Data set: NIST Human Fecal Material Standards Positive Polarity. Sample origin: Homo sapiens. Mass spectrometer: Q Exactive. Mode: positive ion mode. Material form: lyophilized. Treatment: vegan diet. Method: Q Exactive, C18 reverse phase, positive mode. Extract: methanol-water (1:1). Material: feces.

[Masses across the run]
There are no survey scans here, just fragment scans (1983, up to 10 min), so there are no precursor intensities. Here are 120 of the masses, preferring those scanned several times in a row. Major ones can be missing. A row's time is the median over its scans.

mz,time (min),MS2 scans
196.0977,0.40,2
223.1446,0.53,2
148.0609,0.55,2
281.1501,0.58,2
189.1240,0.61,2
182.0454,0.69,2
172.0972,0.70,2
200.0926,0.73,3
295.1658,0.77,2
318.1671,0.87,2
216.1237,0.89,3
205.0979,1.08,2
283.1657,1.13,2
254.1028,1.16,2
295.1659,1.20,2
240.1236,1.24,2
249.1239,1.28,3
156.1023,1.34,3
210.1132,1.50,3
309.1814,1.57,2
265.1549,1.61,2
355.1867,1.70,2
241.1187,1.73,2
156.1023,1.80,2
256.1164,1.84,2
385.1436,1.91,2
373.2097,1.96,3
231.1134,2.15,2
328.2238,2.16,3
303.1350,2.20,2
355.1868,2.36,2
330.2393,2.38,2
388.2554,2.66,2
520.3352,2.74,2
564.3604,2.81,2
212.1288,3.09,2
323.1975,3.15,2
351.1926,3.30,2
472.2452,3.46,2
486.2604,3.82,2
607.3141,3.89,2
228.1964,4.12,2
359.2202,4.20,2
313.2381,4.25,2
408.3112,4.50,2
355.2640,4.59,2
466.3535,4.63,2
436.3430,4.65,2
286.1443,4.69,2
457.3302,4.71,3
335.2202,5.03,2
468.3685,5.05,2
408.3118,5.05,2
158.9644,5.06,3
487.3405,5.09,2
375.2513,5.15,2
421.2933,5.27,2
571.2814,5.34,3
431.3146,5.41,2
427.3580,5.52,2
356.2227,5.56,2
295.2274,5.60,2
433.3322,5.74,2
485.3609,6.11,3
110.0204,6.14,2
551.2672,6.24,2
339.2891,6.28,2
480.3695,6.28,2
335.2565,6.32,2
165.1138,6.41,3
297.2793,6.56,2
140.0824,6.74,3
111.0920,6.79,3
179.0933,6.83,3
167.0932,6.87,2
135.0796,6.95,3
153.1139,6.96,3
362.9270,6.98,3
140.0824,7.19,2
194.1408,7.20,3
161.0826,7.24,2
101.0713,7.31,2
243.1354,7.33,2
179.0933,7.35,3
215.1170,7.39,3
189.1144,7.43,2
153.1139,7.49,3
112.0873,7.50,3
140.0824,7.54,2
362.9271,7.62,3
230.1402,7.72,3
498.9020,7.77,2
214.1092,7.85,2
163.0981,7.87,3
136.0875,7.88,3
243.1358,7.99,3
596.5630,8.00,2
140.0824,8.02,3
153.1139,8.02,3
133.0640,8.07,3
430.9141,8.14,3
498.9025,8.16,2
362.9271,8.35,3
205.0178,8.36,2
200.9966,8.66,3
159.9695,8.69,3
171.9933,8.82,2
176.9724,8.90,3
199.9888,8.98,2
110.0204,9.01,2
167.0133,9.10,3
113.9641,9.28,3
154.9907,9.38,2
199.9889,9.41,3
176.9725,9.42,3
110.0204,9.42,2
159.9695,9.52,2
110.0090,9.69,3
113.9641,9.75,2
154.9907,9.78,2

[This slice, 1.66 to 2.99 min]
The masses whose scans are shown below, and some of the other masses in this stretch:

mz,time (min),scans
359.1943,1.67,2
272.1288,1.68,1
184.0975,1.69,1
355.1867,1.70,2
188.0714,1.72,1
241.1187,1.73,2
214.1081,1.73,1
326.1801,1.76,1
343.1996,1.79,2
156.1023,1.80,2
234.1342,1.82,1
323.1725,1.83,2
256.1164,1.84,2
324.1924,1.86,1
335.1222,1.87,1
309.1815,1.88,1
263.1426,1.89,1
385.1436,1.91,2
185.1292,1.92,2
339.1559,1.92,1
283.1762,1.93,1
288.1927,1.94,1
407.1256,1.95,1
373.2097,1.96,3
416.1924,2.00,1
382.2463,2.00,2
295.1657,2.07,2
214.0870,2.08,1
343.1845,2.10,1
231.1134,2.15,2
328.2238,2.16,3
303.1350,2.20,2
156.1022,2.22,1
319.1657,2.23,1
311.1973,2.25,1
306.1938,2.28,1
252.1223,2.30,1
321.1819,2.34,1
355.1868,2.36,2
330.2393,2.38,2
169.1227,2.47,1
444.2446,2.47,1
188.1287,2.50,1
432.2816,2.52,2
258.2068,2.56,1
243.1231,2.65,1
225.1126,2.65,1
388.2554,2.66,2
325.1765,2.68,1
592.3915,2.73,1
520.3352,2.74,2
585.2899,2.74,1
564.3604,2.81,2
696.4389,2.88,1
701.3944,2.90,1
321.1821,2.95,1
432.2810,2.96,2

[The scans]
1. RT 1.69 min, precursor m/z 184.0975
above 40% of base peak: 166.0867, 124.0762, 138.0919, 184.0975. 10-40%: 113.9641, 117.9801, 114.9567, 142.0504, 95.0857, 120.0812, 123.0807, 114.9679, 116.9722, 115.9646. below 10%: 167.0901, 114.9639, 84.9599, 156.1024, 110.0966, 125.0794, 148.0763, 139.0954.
Likely formula C9H13NO3 ([M+H]+, ion C9H14NO3+). Estimated probability 0.83.
Peak formulas, by exact mass:
  95.0857: C7H11+ (loss of C2H3NO3)
  110.0966: C7H12N+ (loss of C2H2O3)
  120.0812: C8H10N+ (loss of CH2O2 + H2O)
  123.0807: C8H11O+ (loss of CH3NO2)
  124.0762: C7H10NO+ (loss of C2H4O2)
  138.0919: C8H12NO+ (loss of CH2O2)
  142.0504: C6H8NO3+ (loss of C3H6)
  148.0763: C9H10NO+ (loss of 2 H2O)
  156.1024: C8H14NO2+ (loss of CO)
  166.0867: C9H12NO2+ (loss of H2O)
  184.0975: C9H14NO3+ (precursor)

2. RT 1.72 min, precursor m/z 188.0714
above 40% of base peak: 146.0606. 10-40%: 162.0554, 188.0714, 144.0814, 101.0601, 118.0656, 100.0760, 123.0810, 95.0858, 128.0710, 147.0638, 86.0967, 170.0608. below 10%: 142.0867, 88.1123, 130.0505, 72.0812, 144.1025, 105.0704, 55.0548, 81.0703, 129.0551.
Ion formula C11H10NO2+; adduct and structure open. Estimated probability 0.93.
Peak formulas, by exact mass:
  105.0704: C8H9+ (loss of C3HNO2)
  118.0656: C8H8N+ (loss of C3H2O2)
  144.0814: C10H10N+ (loss of CO2)
  146.0606: C9H8NO+ (loss of C2H2O)
  162.0554: C9H8NO2+ (loss of C2H2)
  170.0608: C11H8NO+ (loss of H2O)
  188.0714: C11H10NO2+ (precursor)

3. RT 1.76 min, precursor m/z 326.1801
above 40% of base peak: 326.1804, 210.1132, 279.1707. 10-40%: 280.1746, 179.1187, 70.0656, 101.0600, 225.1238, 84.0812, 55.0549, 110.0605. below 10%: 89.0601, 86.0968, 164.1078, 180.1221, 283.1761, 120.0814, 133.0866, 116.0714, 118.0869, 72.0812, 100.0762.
Neutral losses: CH2O2 to 280.1746. Low-mass fragments fit 164.1078 C10H14NO+, 133.0866 C6H13O3+, 120.0814 C8H10N+, 118.0869 C5H12NO2+, 116.0714 C5H10NO2+, 110.0605 C6H8NO+, 101.0600 C5H9O2+, 100.0762 C5H10NO+, 89.0601 C4H9O2+, 86.0968 C5H12N+, 84.0812 C5H10N+, 72.0812 C4H10N+, 70.0656 C4H8N+, 55.0549 C4H7+. Often a marker: 70.0656 (proline immonium); isomers are possible. No formula scored well. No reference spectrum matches.

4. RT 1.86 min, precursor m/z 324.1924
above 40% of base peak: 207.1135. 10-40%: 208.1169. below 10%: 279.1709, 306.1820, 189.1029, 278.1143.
Tentative composition C16H26N3O4+. Estimated probability 0.79.
Peak formulas, by exact mass:
  189.1029: C11H13N2O+ (loss of C5H13NO3)
  207.1135: C11H15N2O2+ (loss of C5H11NO2)
  279.1709: C15H23N2O3+ (loss of CH3NO)
  306.1820: C16H24N3O3+ (loss of H2O)

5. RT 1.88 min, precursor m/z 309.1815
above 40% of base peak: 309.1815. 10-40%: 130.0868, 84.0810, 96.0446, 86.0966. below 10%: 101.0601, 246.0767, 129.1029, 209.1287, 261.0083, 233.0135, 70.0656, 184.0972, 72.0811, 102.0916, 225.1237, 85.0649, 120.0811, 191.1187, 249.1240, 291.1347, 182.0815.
Tentative composition C16H25N2O4+. Estimated probability 0.74.
Peak formulas, by exact mass:
  70.0656: C4H8N+
  72.0811: C4H10N+
  84.0810: C5H10N+
  85.0649: C5H9O+
  86.0966: C5H12N+
  96.0446: C5H6NO+
  101.0601: C5H9O2+
  102.0916: C5H12NO+
  120.0811: C8H10N+ (loss of C8H15NO4)
  129.1029: C6H13N2O+ (loss of C10H12O3)
  130.0868: C6H12NO2+ (loss of C10H13NO2)
  182.0815: C9H12NO3+ (loss of C7H13NO)
  184.0972: C9H14NO3+ (loss of C7H11NO)
  191.1187: C11H15N2O+ (loss of C5H10O3)
  209.1287: C11H17N2O2+ (loss of C5H8O2)
  225.1237: C11H17N2O3+ (loss of C5H8O)
  249.1240: C13H17N2O3+ (loss of C3H8O)
  309.1815: C16H25N2O4+ (precursor)

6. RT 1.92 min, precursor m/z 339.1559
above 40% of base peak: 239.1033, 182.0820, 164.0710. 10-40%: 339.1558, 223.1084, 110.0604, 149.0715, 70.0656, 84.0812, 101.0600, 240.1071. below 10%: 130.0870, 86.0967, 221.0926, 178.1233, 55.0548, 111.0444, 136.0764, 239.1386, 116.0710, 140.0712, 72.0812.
C16H23N2O6+ fits the precursor's mass; [M+H]+ of C16H22N2O6. Structure not assigned.
Peak formulas, by exact mass:
  55.0548: C4H7+
  70.0656: C4H8N+
  72.0812: C4H10N+
  84.0812: C5H10N+
  86.0967: C5H12N+
  101.0600: C5H9O2+
  110.0604: C6H8NO+
  111.0444: C6H7O2+
  116.0710: C5H10NO2+
  130.0870: C6H12NO2+
  136.0764: C8H10NO+
  140.0712: C7H10NO2+ (loss of C9H13NO4)
  149.0715: C8H9N2O+ (loss of C8H14O5)
  164.0710: C9H10NO2+ (loss of C7H13NO4)
  178.1233: C11H16NO+ (loss of C5H7NO5)
  182.0820: C9H12NO3+ (loss of C7H11NO3)
  221.0926: C11H13N2O3+ (loss of C5H10O3)
  223.1084: C11H15N2O3+ (loss of C5H8O3)
  239.1033: C11H15N2O4+ (loss of C5H8O2)
  339.1558: C16H23N2O6+ (precursor)

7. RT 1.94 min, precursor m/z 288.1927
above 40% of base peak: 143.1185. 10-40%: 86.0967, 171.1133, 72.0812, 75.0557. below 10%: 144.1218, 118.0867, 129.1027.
Likely formula C13H25N3O4 ([M+H]+, ion C13H26N3O4+). Estimated probability 0.97.
Peak formulas, by exact mass:
  72.0812: C4H10N+
  75.0557: C2H7N2O+
  86.0967: C5H12N+
  118.0867: C5H12NO2+ (loss of C8H14N2O2)
  129.1027: C6H13N2O+ (loss of C7H13NO3)
  143.1185: C7H15N2O+ (loss of C6H11NO3)
  171.1133: C8H15N2O2+ (loss of C5H11NO2)
Ranked candidates for C13H25N3O4 [M+H]+:
  Gly-Ile-Val, CCC(C)C(NC(=O)CN)C(=O)NC(C(=O)O)C(C)C, p=23%
  Gly-Leu-Val, CC(C)CC(NC(=O)CN)C(=O)NC(C(=O)O)C(C)C, p=7%
  other, p=70%

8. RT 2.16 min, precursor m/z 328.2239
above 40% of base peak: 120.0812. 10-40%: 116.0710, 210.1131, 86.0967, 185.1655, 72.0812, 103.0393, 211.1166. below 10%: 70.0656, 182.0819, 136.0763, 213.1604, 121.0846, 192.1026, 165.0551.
Likely formula C16H29N3O4 ([M+H]+, ion C16H30N3O4+). Estimated probability 0.97. Likely class: Carboxylic acids and derivatives.
Peak formulas, by exact mass:
  70.0656: C4H8N+
  72.0812: C4H10N+
  86.0967: C5H12N+
  103.0393: C4H7O3+
  116.0710: C5H10NO2+
  120.0812: C8H10N+
  136.0763: C8H10NO+ (loss of C8H20N2O3)
  165.0551: C9H9O3+
  182.0819: C9H12NO3+ (loss of C7H18N2O)
  185.1655: C10H21N2O+ (loss of C6H9NO3)
  210.1131: C11H16NO3+ (loss of C5H14N2O)
  213.1604: C11H21N2O2+ (loss of C5H9NO2)
Ranked candidates for C16H29N3O4 [M+H]+:
  Val-Ile-Pro, CCC(C)C(NC(=O)C(N)C(C)C)C(=O)N1CCCC1C(=O)O, p=15%
  Val-Leu-Pro, CC(C)CC(NC(=O)C(N)C(C)C)C(=O)N1CCCC1C(=O)O, p=14%
  Leu-Val-Pro, CC(C)CC(N)C(=O)NC(C(=O)N1CCCC1C(=O)O)C(C)C, p=8%
  Ile-Val-Pro, CCC(C)C(N)C(=O)NC(C(=O)N1CCCC1C(=O)O)C(C)C, p=5%
  other, p=58%

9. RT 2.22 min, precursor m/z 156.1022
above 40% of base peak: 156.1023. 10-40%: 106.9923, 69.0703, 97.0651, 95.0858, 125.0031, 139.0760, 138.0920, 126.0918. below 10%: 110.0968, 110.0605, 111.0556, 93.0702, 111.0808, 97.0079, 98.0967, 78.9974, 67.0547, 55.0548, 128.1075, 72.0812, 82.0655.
Likely formula C8H13NO2 ([M+H]+, ion C8H14NO2+). Estimated probability 0.79.
Peak formulas, by exact mass:
  55.0548: C4H7+ (loss of C4H7NO2)
  67.0547: C5H7+ (loss of C3H7NO2)
  69.0703: C5H9+ (loss of C3H5NO2)
  72.0812: C4H10N+ (loss of C4H4O2)
  82.0655: C5H8N+ (loss of C3H6O2)
  93.0702: C7H9+ (loss of CH5NO2)
  95.0858: C7H11+ (loss of CH3NO2)
  97.0651: C6H9O+ (loss of C2H5NO)
  98.0967: C6H12N+ (loss of C2H2O2)
  110.0605: C6H8NO+ (loss of C2H6O)
  110.0968: C7H12N+ (loss of CH2O2)
  111.0808: C7H11O+ (loss of CH3NO)
  126.0918: C7H12NO+ (loss of CH2O)
  128.1075: C7H14NO+ (loss of CO)
  138.0920: C8H12NO+ (loss of H2O)
  139.0760: C8H11O2+ (loss of NH3)
  156.1023: C8H14NO2+ (precursor)

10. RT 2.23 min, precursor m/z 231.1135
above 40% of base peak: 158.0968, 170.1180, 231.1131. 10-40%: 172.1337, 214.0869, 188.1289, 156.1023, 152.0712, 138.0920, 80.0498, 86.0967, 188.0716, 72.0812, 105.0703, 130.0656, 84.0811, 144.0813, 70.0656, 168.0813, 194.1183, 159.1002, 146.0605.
[M+H]+ of C13H14N2O2; probably Tetrahydroharman-3-carboxylic acid, CC1NC(C(=O)O)Cc2c1[nH]c1ccccc21 or a near isomer. Estimated probability 0.79.
Peak formulas, by exact mass:
  70.0656: C4H8N+ (loss of C9H7NO2)
  72.0812: C4H10N+ (loss of C9H5NO2)
  80.0498: C5H6N+ (loss of C8H9NO2)
  84.0811: C5H10N+ (loss of C8H5NO2)
  105.0703: C8H9+ (loss of C5H6N2O2)
  130.0656: C9H8N+ (loss of C4H7NO2)
  138.0920: C8H12NO+ (loss of C5H3NO)
  144.0813: C10H10N+ (loss of C3H5NO2)
  146.0605: C9H8NO+ (loss of C4H7NO)
  152.0712: C8H10NO2+ (loss of C5H5N)
  158.0968: C11H12N+ (loss of C2H3NO2)
  168.0813: C12H10N+ (loss of CH5NO2)
  188.0716: C11H10NO2+ (loss of C2H5N)
  214.0869: C13H12NO2+ (loss of NH3)
  231.1131: C13H15N2O2+ (precursor)
Ranked candidates for C13H14N2O2 [M+H]+:
  Tetrahydroharman-3-carboxylic acid, CC1NC(C(=O)O)Cc2c1[nH]c1ccccc21, p=49%
  CC1c2c([nH]c3ccccc23)CNC1C(=O)O, p=3%
  other, p=48%

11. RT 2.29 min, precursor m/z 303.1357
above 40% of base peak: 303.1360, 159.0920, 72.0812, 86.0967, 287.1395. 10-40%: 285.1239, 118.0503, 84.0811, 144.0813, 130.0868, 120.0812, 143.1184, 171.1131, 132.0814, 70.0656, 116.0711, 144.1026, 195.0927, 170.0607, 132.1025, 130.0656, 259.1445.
Likely formula C16H18N2O4 ([M+H]+, ion C16H19N2O4+). Estimated probability 0.75.
Peak formulas, by exact mass:
  70.0656: C4H8N+
  72.0812: C4H10N+
  84.0811: C5H10N+
  86.0967: C5H12N+
  116.0711: C5H10NO2+ (loss of C11H9NO2)
  118.0503: C4H8NO3+ (loss of C12H11NO)
  120.0812: C8H10N+ (loss of C8H9NO4)
  130.0656: C9H8N+ (loss of C7H11NO4)
  130.0868: C6H12NO2+ (loss of C10H7NO2)
  132.0814: C9H10N+ (loss of C7H9NO4)
  132.1025: C6H14NO2+ (loss of C10H5NO2)
  144.0813: C10H10N+ (loss of C6H9NO4)
  144.1026: C7H14NO2+ (loss of C9H5NO2)
  159.0920: C10H11N2+ (loss of C6H8O4)
  170.0607: C11H8NO+ (loss of C5H11NO3)
  171.1131: C8H15N2O2+ (loss of C8H4O2)
  195.0927: C13H11N2+ (loss of C3H8O4)
  259.1445: C15H19N2O2+ (loss of CO2)
  285.1239: C16H17N2O3+ (loss of H2O)
  303.1360: C16H19N2O4+ (precursor)
Ranked candidates for C16H18N2O4 [M+H]+:
  CC(=O)CCC(=O)NC(Cc1c[nH]c2ccccc12)C(=O)O (in silico), p=7%
  3-(1H-indol-3-yl)-2-(5-oxopentanoylamino)propanoic acid, O=CCCCC(=O)NC(Cc1c[nH]c2ccccc12)C(=O)O, p=3%
  other, p=90%

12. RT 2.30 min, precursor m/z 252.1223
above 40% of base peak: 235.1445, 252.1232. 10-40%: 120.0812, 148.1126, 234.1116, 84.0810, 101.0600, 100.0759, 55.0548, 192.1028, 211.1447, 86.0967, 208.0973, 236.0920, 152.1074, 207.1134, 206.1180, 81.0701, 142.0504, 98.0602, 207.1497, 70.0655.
Ion formula C12H15N5Na+; adduct and structure open. Another ion of the same compound would help confirm this.

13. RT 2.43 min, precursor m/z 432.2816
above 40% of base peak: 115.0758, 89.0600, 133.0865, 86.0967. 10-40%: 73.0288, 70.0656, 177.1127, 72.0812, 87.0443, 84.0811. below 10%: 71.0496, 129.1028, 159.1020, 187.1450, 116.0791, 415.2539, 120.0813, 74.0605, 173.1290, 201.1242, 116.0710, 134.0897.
Tentative composition C18H42NO10+. Another ion of the same compound would help confirm this. Estimated probability 0.83.
Peak formulas, by exact mass:
  71.0496: C4H7O+
  73.0288: C3H5O2+
  87.0443: C4H7O2+
  89.0600: C4H9O2+
  115.0758: C6H11O2+
  133.0865: C6H13O3+
  159.1020: C8H15O3+
  177.1127: C8H17O4+
  415.2539: C18H39O10+ (loss of NH3)

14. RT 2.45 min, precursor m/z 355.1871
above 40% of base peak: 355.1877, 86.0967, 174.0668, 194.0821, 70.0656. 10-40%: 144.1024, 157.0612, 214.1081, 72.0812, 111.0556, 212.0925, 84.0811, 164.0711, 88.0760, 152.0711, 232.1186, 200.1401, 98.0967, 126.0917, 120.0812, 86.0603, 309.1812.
Likely formula C17H26N2O6 ([M+H]+, ion C17H27N2O6+). Estimated probability 0.75.
Peak formulas, by exact mass:
  70.0656: C4H8N+
  72.0812: C4H10N+
  84.0811: C5H10N+
  86.0603: C4H8NO+
  86.0967: C5H12N+
  88.0760: C4H10NO+
  98.0967: C6H12N+
  111.0556: C5H7N2O+
  120.0812: C8H10N+
  126.0917: C7H12NO+
  144.1024: C7H14NO2+
  152.0711: C8H10NO2+
  157.0612: C6H9N2O3+ (loss of C11H18O3)
  164.0711: C9H10NO2+ (loss of C8H17NO4)
  194.0821: C10H12NO3+ (loss of C7H15NO3)
  212.0925: C10H14NO4+ (loss of C7H13NO2)
  214.1081: C10H16NO4+ (loss of C7H11NO2)
  232.1186: C10H18NO5+ (loss of C7H9NO)
  309.1812: C16H25N2O4+ (loss of CH2O2)
  355.1877: C17H27N2O6+ (precursor)

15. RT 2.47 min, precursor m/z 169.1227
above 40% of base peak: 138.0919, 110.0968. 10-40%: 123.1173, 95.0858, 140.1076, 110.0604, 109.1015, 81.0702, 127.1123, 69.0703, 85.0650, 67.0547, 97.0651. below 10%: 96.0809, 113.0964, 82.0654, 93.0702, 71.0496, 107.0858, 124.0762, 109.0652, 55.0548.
Likely formula C10H16O2 ([M+H]+, ion C10H17O2+). Much of the strong signal is not assigned to this ion.

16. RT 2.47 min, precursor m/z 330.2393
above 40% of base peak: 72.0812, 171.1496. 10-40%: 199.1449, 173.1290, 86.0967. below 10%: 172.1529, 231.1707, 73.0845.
Likely formula C16H31N3O4 ([M+H]+, ion C16H32N3O4+). Estimated probability 0.98.
Peak formulas, by exact mass:
  72.0812: C4H10N+
  86.0967: C5H12N+
  171.1496: C9H19N2O+ (loss of C7H13NO3)
  173.1290: C8H17N2O2+ (loss of C8H15NO2)
  199.1449: C10H19N2O2+ (loss of C6H13NO2)
  231.1707: C11H23N2O3+ (loss of C5H9NO)
Ranked candidates for C16H31N3O4 [M+H]+:
  Val-Val-Leu, CC(C)CC(NC(=O)C(NC(=O)C(N)C(C)C)C(C)C)C(=O)O, p=29%
  Val-Val-Ile, CCC(C)C(NC(=O)C(NC(=O)C(N)C(C)C)C(C)C)C(=O)O, p=18%
  other, p=53%

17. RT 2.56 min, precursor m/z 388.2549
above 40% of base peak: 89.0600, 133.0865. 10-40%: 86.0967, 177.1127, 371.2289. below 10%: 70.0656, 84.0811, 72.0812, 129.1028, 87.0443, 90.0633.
Likely Octaethylene glycol, OCCOCCOCCOCCOCCOCCOCCOCCO (C16H34O9, [M+NH4]+). Estimated probability 0.88. Likely class: Organooxygen compounds.
Peak formulas, by exact mass:
  87.0443: C4H7O2+
  89.0600: C4H9O2+ (*CCOCCO)
  133.0865: C6H13O3+ (*CCOCCOCCO)
  177.1127: C8H17O4+ (*CCOCCOCCOCCO)
  371.2289: C16H35O9+ (loss of NH3)
Ranked candidates for C16H34O9 [M+NH4]+:
  Octaethylene glycol, OCCOCCOCCOCCOCCOCCOCCOCCO, p=88%
  other, p=12%

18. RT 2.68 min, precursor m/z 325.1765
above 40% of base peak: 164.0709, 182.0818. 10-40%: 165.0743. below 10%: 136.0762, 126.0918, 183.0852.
Tentative composition C16H25N2O5+. Another ion of the same compound would help confirm this. Estimated probability 0.77.
Peak formulas, by exact mass:
  126.0918: C7H12NO+ (loss of C9H13NO4)
  136.0762: C8H10NO+ (loss of C8H15NO4)
  164.0709: C9H10NO2+ (loss of C7H15NO3)
  182.0818: C9H12NO3+ (loss of C7H13NO2)

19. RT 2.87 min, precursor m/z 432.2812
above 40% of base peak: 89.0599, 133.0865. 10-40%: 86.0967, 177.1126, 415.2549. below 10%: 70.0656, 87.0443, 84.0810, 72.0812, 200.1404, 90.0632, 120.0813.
Likely Nonaethylene glycol, OCCOCCOCCOCCOCCOCCOCCOCCOCCO (C18H38O10, [M+NH4]+). Estimated probability 0.82. Likely class: Organooxygen compounds.
Peak formulas, by exact mass:
  87.0443: C4H7O2+
  89.0599: C4H9O2+ (*CCOCCO)
  133.0865: C6H13O3+ (*CCOCCOCCO)
  177.1126: C8H17O4+ (*CCOCCOCCOCCO)
  415.2549: C18H39O10+ (loss of NH3)
Ranked candidates for C18H38O10 [M+NH4]+:
  Nonaethylene glycol, OCCOCCOCCOCCOCCOCCOCCOCCOCCO, p=82%
  other, p=18%

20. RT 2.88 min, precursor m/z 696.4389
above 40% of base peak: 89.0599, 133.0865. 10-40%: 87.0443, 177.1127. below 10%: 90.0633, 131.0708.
Likely HO-PEG15-OH, OCCOCCOCCOCCOCCOCCOCCOCCOCCOCCOCCOCCOCCOCCOCCO (C30H62O16, [M+NH4]+). Estimated probability 0.89. Likely class: Organooxygen compounds.
Peak formulas, by exact mass:
  87.0443: C4H7O2+
  89.0599: C4H9O2+ (*CCOCCO)
  131.0708: C6H11O3+
  133.0865: C6H13O3+ (*CCOCCOCCO)
  177.1127: C8H17O4+ (*CCOCCOCCOCCO)
Ranked candidates for C30H62O16 [M+NH4]+:
  HO-PEG15-OH, OCCOCCOCCOCCOCCOCCOCCOCCOCCOCCOCCOCCOCCOCCOCCO, p=89%
  other, p=11%

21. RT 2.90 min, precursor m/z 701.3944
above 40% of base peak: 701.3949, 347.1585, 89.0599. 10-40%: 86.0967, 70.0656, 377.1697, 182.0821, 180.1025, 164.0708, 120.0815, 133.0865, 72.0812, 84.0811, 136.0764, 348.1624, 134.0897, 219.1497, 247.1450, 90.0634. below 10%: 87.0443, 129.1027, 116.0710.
Elutes with scan 20, and together they fit one molecule, C30H62O16, as [M+NH4]+ there and [M+Na]+ here. Going by this scan only: Low-mass fragments fit 136.0764 C8H10NO+, 133.0865 C6H13O3+, 129.1027 C6H13N2O+, 120.0815 C8H10N+, 116.0710 C5H10NO2+, 89.0599 C4H9O2+, 87.0443 C4H7O2+, 86.0967 C5H12N+, 84.0811 C5H10N+, 72.0812 C4H10N+, 70.0656 C4H8N+. Often a marker: 136.0764 (tyrosine immonium), 133.0865 (polyethylene glycol unit), 120.0815 (phenylalanine immonium); isomers are possible. No formula scored well. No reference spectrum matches.

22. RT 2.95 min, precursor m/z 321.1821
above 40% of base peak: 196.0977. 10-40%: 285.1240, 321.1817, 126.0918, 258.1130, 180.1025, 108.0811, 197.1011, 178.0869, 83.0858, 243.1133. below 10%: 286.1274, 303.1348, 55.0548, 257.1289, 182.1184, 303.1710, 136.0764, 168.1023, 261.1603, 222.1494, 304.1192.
Tentative composition C17H25N2O4+. This scan alone may not settle the call. Estimated probability 0.79.
Peak formulas, by exact mass:
  55.0548: C4H7+
  83.0858: C6H11+
  108.0811: C7H10N+
  126.0918: C7H12NO+ (loss of C10H13NO3)
  136.0764: C8H10NO+ (loss of C9H15NO3)
  168.1023: C9H14NO2+ (loss of C8H11NO2)
  178.0869: C10H12NO2+ (loss of C7H13NO2)
  180.1025: C10H14NO2+ (loss of C7H11NO2)
  182.1184: C10H16NO2+ (loss of C7H9NO2)
  196.0977: C10H14NO3+ (loss of C7H11NO)
  222.1494: C13H20NO2+ (loss of C4H5NO2)
  243.1133: C14H15N2O2+
  257.1289: C15H17N2O2+
  258.1130: C15H16NO3+
  261.1603: C15H21N2O2+ (loss of C2H4O2)
  303.1710: C17H23N2O3+ (loss of H2O)
  321.1817: C17H25N2O4+ (precursor)

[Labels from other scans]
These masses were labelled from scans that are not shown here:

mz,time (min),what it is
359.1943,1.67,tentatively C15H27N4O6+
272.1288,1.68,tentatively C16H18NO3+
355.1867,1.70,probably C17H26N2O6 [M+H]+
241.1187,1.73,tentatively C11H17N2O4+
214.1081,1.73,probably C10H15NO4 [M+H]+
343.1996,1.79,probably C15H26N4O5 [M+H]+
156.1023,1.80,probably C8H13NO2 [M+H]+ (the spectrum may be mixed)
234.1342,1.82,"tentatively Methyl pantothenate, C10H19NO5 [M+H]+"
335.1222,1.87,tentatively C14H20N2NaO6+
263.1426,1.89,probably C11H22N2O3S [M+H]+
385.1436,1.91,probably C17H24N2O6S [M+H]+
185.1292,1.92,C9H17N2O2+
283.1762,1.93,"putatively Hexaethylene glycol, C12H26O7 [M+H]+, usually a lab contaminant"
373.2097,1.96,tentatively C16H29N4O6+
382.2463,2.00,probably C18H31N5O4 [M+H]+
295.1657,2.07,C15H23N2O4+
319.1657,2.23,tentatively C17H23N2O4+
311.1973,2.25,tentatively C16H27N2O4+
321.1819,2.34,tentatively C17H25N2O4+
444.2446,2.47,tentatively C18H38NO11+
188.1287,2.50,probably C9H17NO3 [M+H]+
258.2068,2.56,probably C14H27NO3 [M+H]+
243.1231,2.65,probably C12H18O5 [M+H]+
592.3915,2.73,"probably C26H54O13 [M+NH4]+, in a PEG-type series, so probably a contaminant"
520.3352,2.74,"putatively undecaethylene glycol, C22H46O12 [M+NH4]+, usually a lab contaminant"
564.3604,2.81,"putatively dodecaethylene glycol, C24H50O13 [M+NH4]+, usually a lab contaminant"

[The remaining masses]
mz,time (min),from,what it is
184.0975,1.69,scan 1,probably C9H13NO3 [M+H]+
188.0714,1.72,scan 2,C11H10NO2+
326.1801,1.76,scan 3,unassigned
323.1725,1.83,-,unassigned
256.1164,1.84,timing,probably [M+Na]+ of the molecule that gives 234.1342 (tentatively Methyl pantothenate)
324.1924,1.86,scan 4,tentatively C16H26N3O4+
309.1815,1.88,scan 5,tentatively C16H25N2O4+
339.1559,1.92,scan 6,probably C16H22N2O6 [M+H]+
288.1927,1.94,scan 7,probably C13H25N3O4 [M+H]+
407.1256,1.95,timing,probably [M+Na]+ of the molecule that gives 385.1436 (C17H24N2O6S)
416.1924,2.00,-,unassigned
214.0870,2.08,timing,probably [M+H-NH3]+ of the molecule that gives 231.1134 (likely Tetrahydroharman-3-carboxylic acid or an isomer)
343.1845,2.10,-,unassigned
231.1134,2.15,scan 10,"likely Tetrahydroharman-3-carboxylic acid or an isomer, C13H14N2O2 [M+H]+"
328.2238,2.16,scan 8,probably C16H29N3O4 [M+H]+
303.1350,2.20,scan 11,probably C16H18N2O4 [M+H]+
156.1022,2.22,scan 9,probably C8H13NO2 [M+H]+
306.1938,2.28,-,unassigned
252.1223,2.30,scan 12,probably C12H15N5Na+
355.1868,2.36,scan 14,probably C17H26N2O6 [M+H]+
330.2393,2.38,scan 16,probably C16H31N3O4 [M+H]+
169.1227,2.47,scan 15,probably C10H16O2 [M+H]+ (the spectrum may be mixed)
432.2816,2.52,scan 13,tentatively C18H42NO10+
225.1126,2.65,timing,probably [M+H-H2O]+ of the molecule that gives 243.1231 (C12H18O5)
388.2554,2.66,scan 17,"likely Octaethylene glycol, C16H34O9 [M+NH4]+, usually a lab contaminant"
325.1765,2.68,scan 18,tentatively C16H25N2O5+
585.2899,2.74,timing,"probably [M+K]+ of the molecule that gives 564.3604 (putatively dodecaethylene glycol), usually a lab contaminant"
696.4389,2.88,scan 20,"likely HO-PEG15-OH, C30H62O16 [M+NH4]+, usually a lab contaminant"
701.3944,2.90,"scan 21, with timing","probably [M+Na]+ of the molecule that gives 696.4389 (likely HO-PEG15-OH), usually a lab contaminant"
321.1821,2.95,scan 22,tentatively C17H25N2O4+
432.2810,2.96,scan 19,"likely Nonaethylene glycol, C18H38O10 [M+NH4]+, usually a lab contaminant"

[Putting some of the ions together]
- At 1.82 min, 2 masses probably come from one molecule, tentatively Methyl pantothenate (C10H19NO5): 234.1342 [M+H]+ and 256.1164 [M+Na]+.
- At 1.91 min, 2 masses probably come from one molecule, C17H24N2O6S: 385.1436 [M+H]+ and 407.1256 [M+Na]+.
- At 2.15 min, 2 masses probably come from one molecule, likely Tetrahydroharman-3-carboxylic acid or an isomer (C13H14N2O2): 231.1134 [M+H]+ and 214.0870 [M+H-NH3]+.
- At 2.65 min, 2 masses probably come from one molecule, C12H18O5: 243.1231 [M+H]+ and 225.1126 [M+H-H2O]+.
- At 2.81 min, 2 masses probably come from one molecule, putatively dodecaethylene glycol (C24H50O13), usually a lab contaminant: 564.3604 [M+NH4]+ and 585.2899 [M+K]+.
- At 2.88 min, 2 masses probably come from one molecule, likely HO-PEG15-OH (C30H62O16), usually a lab contaminant: 696.4389 [M+NH4]+ and 701.3944 [M+Na]+.